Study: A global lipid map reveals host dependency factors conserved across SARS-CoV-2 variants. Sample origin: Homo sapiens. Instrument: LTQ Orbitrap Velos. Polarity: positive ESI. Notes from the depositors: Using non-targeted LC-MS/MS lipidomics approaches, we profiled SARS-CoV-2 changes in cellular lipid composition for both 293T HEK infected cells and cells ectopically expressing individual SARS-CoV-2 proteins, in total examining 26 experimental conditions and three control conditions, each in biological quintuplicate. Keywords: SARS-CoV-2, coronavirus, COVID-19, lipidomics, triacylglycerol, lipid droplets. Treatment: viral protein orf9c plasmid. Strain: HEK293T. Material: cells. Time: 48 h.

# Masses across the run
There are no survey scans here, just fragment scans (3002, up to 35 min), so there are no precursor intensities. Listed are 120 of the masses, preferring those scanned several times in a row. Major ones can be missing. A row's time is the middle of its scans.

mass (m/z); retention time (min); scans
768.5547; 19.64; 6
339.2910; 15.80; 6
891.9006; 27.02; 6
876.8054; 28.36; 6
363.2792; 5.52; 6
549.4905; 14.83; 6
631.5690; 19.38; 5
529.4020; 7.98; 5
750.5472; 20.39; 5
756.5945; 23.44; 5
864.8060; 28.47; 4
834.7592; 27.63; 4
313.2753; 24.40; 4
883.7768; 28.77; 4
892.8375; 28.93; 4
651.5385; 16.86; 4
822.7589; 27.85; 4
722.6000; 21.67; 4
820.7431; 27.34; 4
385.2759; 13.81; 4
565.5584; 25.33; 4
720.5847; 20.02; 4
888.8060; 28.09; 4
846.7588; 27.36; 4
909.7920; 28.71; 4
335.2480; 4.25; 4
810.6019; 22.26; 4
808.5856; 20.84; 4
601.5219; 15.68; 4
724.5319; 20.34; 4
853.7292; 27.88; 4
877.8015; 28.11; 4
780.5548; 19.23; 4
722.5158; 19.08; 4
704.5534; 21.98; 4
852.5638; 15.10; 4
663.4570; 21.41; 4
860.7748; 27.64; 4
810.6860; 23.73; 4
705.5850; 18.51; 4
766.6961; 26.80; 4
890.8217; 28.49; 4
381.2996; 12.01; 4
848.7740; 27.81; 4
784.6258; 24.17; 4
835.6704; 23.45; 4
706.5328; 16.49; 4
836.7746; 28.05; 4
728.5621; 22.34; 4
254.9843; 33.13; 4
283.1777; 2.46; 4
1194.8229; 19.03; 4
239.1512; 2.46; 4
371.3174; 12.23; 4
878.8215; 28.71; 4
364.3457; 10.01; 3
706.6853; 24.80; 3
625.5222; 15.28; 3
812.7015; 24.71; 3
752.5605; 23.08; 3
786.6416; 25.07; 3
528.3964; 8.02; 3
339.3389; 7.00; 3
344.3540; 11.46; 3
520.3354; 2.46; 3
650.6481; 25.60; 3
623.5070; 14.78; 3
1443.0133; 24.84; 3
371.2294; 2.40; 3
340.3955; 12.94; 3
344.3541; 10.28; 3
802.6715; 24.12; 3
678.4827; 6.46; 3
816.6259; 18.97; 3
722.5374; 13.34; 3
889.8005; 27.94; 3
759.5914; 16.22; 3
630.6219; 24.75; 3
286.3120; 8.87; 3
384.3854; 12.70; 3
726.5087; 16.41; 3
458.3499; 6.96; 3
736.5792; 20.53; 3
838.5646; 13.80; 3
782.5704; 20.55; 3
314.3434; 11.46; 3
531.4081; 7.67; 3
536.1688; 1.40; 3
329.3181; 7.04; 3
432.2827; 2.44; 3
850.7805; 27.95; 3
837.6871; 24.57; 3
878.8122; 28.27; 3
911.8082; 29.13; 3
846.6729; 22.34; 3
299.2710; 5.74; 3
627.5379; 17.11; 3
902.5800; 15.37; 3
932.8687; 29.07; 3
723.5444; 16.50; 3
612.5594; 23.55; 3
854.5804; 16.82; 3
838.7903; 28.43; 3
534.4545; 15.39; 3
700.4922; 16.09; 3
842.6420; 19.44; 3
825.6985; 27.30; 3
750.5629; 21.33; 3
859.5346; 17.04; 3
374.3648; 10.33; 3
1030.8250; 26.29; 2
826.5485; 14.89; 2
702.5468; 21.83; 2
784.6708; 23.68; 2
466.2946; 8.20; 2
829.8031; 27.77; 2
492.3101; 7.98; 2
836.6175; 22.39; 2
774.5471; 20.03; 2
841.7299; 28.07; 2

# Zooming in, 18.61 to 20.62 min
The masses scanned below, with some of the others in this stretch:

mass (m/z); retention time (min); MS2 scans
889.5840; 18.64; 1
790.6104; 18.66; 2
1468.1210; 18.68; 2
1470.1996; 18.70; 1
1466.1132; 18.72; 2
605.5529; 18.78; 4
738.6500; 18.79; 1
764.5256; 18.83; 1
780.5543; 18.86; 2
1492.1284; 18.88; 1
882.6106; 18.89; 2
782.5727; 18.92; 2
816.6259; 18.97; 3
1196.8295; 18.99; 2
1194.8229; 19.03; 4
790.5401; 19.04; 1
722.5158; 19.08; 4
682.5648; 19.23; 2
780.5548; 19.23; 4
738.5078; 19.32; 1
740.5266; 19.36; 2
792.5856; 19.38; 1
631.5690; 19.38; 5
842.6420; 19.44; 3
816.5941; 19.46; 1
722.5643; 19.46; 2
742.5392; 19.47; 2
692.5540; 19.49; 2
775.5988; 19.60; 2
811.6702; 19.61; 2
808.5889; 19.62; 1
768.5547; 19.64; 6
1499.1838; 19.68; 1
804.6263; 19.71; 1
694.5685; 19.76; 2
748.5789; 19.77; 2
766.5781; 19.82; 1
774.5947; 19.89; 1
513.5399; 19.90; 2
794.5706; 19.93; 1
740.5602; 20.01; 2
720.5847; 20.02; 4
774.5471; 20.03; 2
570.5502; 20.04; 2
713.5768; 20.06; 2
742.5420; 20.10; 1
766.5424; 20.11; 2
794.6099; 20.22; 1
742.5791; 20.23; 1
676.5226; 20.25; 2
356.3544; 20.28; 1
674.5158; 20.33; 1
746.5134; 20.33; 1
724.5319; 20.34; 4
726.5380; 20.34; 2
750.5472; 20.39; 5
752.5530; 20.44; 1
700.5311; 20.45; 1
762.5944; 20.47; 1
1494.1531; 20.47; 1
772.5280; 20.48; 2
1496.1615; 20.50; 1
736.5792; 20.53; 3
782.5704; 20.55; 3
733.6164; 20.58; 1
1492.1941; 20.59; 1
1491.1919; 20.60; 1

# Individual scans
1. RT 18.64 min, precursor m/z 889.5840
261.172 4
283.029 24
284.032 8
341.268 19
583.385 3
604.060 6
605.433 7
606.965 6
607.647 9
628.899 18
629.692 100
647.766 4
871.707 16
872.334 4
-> Tentative composition C47H86O13P+. This scan alone may not settle the call. Much of the strong signal is not assigned to this ion.

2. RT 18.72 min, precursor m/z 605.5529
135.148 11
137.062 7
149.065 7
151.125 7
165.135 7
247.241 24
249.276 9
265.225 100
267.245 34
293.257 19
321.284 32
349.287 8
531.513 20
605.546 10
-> The ion is C39H73O4+. This scan alone may not settle the call. Much of the strong signal is not assigned to this ion.

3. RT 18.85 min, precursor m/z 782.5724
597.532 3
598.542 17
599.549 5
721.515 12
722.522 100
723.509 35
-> Tentative composition C44H81NO8P+. This scan alone may not settle the call.

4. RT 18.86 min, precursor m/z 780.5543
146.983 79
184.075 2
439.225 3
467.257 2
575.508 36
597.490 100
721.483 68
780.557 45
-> C42H80NNaO8P+; most likely C42H80NO8P as [M+Na]+. No structure assigned. (p = 0.83). Class: Glycerophospholipids.
Annotated peaks:
  780.557 = precursor
  721.483 = C39H71NaO8P+ loss of C3H9N
  575.508 = C37H67O4+
  146.983 = C2H5NaO4P+

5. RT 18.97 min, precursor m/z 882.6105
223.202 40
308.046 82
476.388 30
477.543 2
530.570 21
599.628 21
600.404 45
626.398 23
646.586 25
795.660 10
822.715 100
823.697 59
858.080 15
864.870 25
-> Tentative composition C45H89NO13P+.

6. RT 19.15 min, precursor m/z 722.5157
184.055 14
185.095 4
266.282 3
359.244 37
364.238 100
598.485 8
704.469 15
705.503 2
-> Tentative composition C41H73NO7P+. This scan alone may not settle the call.

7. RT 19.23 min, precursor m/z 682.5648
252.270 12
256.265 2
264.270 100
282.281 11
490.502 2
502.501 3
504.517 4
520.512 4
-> Likely the lipid HexCer 34:1;O2 (C40H77NO8, [M+H-H2O]+). (p = 0.81).
Annotated peaks:
  504.517 = C34H66NO+
  282.281 = C18H36NO+
  264.270 = C18H34N+
  252.270 = C17H34N+

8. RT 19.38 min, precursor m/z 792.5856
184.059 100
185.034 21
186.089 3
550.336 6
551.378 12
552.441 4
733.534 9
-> Tentative composition C46H81NO7P+. The selected precursor is its M+2 isotope peak.

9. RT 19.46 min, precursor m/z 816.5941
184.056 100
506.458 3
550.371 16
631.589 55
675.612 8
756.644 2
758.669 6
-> Tentative composition C48H83NO7P+. This scan alone may not settle the call.

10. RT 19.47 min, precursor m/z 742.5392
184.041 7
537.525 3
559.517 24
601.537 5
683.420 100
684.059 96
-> Tentative composition C39H78NNaO8P+. This scan alone may not settle the call. Much of the strong signal is not assigned to this ion.

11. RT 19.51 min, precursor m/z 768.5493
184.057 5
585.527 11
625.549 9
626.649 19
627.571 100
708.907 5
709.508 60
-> The ion is C43H77NO8P+. The selected precursor is its M+2 isotope peak.

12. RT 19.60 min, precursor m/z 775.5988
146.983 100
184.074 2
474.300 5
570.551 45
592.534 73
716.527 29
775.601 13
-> The ion is C42H84N2O8P+. (p = 0.90). Class: Glycerophospholipids. This scan alone may not settle the call.
Annotated peaks:
  775.601 = precursor
  716.527 = C39H75NO8P+ loss of C3H9N
  592.534 = C37H70NO4+
  570.551 = C38H70N2O+•
  474.300 = C24H45NO6P+

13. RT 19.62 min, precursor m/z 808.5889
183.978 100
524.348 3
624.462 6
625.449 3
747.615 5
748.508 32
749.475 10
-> Tentative composition C46H83NO8P+. (p = 0.63).
Annotated peaks:
  748.508 = C43H73O8P+•

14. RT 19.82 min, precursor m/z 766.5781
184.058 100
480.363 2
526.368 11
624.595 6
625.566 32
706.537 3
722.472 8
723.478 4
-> Tentative composition C44H81NO7P+.

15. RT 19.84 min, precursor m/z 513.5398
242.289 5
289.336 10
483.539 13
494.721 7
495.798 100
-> Reads as inorganic or metal-containing ion. (p = 0.80)

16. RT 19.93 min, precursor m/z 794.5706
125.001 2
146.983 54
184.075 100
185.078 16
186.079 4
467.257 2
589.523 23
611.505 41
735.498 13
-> Tentative composition C43H82NNaO8P+. (p = 0.67). Class: Glycerophospholipids.
Annotated peaks:
  735.498 = C40H73NaO8P+ loss of C3H9N
  589.523 = C38H69O4+
  146.983 = C2H5NaO4P+

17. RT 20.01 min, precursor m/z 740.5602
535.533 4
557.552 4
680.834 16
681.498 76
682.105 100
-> Tentative composition C40H80NNaO7P+. This scan alone may not settle the call. Much of the strong signal is not assigned to this ion.

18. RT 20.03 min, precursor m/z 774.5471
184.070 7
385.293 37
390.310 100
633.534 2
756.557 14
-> Tentative composition C45H77NO7P+.

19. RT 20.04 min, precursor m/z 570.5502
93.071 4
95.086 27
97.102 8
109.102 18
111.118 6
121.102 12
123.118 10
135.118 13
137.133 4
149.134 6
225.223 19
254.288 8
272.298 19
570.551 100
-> Fragments with one fitting formula: 149.134 C11H17+, 137.133 C10H17+, 135.118 C10H15+, 123.118 C9H15+, 121.102 C9H13+, 111.118 C8H15+, 109.102 C8H13+, 97.102 C7H13+, 95.086 C7H11+, 93.071 C7H9+.

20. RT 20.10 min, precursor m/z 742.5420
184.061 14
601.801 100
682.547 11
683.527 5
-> Tentative composition C41H77NO8P+. This scan alone may not settle the call. Much of the strong signal is not assigned to this ion.

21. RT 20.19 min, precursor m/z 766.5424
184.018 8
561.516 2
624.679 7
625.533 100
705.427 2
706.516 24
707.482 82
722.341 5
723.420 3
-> Tentative composition C43H77NO8P+. This scan alone may not settle the call.

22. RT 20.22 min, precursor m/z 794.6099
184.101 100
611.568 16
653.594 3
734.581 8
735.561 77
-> Tentative composition C46H85NO7P+.

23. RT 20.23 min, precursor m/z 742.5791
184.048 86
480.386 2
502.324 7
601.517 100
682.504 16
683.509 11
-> Tentative composition C42H81NO7P+. This scan alone may not settle the call.

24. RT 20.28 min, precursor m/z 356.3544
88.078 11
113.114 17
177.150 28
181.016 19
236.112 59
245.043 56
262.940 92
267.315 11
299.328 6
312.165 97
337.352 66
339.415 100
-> Tentative composition C22H46NO2+. Much of the strong signal is not assigned to this ion.

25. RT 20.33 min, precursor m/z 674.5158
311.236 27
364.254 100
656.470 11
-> Tentative composition C37H73NO7P+. (p = 0.54).
Annotated peaks:
  311.236 = C15H36O4P+

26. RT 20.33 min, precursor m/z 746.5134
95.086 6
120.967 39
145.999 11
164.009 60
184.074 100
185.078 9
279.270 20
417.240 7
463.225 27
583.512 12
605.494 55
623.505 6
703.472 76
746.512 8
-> Tentative composition C41H74NNaO7P+. (p = 0.71). Class: Glycerophospholipids. This scan alone may not settle the call.
Annotated peaks:
  746.512 = precursor
  703.472 = C39H69NaO7P+ loss of C2H5N
  583.512 = C39H67O3+
  463.225 = C23H37NaO6P+
  417.240 = C19H39NaO6P+
  279.270 = C19H35O+
  164.009 = C2H8NNaO4P+
  145.999 = C2H6NNaO3P+
  95.086 = C7H11+

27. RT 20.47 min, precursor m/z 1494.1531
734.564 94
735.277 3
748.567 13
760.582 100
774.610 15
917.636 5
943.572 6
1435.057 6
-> Tentative composition C80H164N2NaO16P2+. This ion alone may not settle the call. Much of the strong signal is not assigned to this ion.

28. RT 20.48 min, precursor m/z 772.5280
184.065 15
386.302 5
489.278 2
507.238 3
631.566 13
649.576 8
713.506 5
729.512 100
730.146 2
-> Tentative composition C43H76NNaO7P+. This scan alone may not settle the call.

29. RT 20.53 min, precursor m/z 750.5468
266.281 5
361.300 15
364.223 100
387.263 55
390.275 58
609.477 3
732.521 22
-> Tentative composition C43H77NO7P+.

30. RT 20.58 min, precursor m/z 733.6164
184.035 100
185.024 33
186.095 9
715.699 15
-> Tentative composition C41H84N2O6P+. The selected precursor is its M+2 isotope peak.

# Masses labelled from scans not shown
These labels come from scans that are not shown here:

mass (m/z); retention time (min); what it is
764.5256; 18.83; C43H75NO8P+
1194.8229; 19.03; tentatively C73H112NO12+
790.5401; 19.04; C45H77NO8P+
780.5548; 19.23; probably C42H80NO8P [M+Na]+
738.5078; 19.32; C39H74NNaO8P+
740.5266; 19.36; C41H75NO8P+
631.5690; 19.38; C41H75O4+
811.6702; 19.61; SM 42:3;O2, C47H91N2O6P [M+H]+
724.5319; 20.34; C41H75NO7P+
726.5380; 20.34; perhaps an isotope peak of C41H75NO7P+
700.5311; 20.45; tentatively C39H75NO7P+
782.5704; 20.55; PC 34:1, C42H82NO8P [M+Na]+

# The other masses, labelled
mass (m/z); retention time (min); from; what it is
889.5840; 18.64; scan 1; tentatively C47H86O13P+ (the spectrum may be mixed)
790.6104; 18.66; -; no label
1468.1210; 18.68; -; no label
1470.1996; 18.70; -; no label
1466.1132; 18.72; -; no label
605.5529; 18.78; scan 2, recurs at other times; probably C39H73O4+ (the spectrum may be mixed) (perhaps background, or a peak's tail)
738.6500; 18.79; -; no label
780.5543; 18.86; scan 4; probably C42H80NO8P [M+Na]+
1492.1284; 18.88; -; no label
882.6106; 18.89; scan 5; tentatively C45H89NO13P+
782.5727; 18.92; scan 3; tentatively C44H81NO8P+
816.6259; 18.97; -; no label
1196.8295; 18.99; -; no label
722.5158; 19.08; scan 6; tentatively C41H73NO7P+
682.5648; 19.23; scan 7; likely HexCer 34:1;O2, C40H77NO8 [M+H-H2O]+
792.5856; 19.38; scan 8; perhaps an isotope peak of C46H81NO7P+
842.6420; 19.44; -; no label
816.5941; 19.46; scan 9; tentatively C48H83NO7P+
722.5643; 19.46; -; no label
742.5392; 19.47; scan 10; tentatively C39H78NNaO8P+ (the spectrum may be mixed)
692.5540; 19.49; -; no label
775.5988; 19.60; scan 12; probably C42H84N2O8P+
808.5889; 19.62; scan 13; tentatively C46H83NO8P+
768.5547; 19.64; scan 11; perhaps an isotope peak of C43H77NO8P+
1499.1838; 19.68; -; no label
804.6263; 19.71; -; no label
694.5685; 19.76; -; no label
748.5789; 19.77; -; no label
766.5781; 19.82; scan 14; tentatively C44H81NO7P+
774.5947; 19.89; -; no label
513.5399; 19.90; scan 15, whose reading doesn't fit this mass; no label
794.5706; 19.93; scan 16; tentatively C43H82NNaO8P+
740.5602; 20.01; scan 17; tentatively C40H80NNaO7P+ (the spectrum may be mixed)
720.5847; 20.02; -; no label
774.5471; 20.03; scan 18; tentatively C45H77NO7P+
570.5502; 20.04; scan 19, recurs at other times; no label (perhaps background, or a peak's tail)
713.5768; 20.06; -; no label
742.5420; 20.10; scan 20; tentatively C41H77NO8P+ (the spectrum may be mixed)
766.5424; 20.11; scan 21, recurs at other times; tentatively C43H77NO8P+ (perhaps background, or a peak's tail)
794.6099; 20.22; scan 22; tentatively C46H85NO7P+
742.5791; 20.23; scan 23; tentatively C42H81NO7P+
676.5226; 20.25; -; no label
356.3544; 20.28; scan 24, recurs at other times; tentatively C22H46NO2+ (the spectrum may be mixed) (perhaps background, or a peak's tail)
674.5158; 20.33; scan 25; tentatively C37H73NO7P+
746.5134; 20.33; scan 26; tentatively C41H74NNaO7P+
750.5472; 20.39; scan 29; tentatively C43H77NO7P+
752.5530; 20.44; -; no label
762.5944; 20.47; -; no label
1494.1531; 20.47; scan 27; tentatively C80H164N2NaO16P2+ (the spectrum may be mixed)
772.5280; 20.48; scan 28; tentatively C43H76NNaO7P+
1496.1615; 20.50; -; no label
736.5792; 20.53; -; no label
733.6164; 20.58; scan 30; perhaps an isotope peak of C41H84N2O6P+
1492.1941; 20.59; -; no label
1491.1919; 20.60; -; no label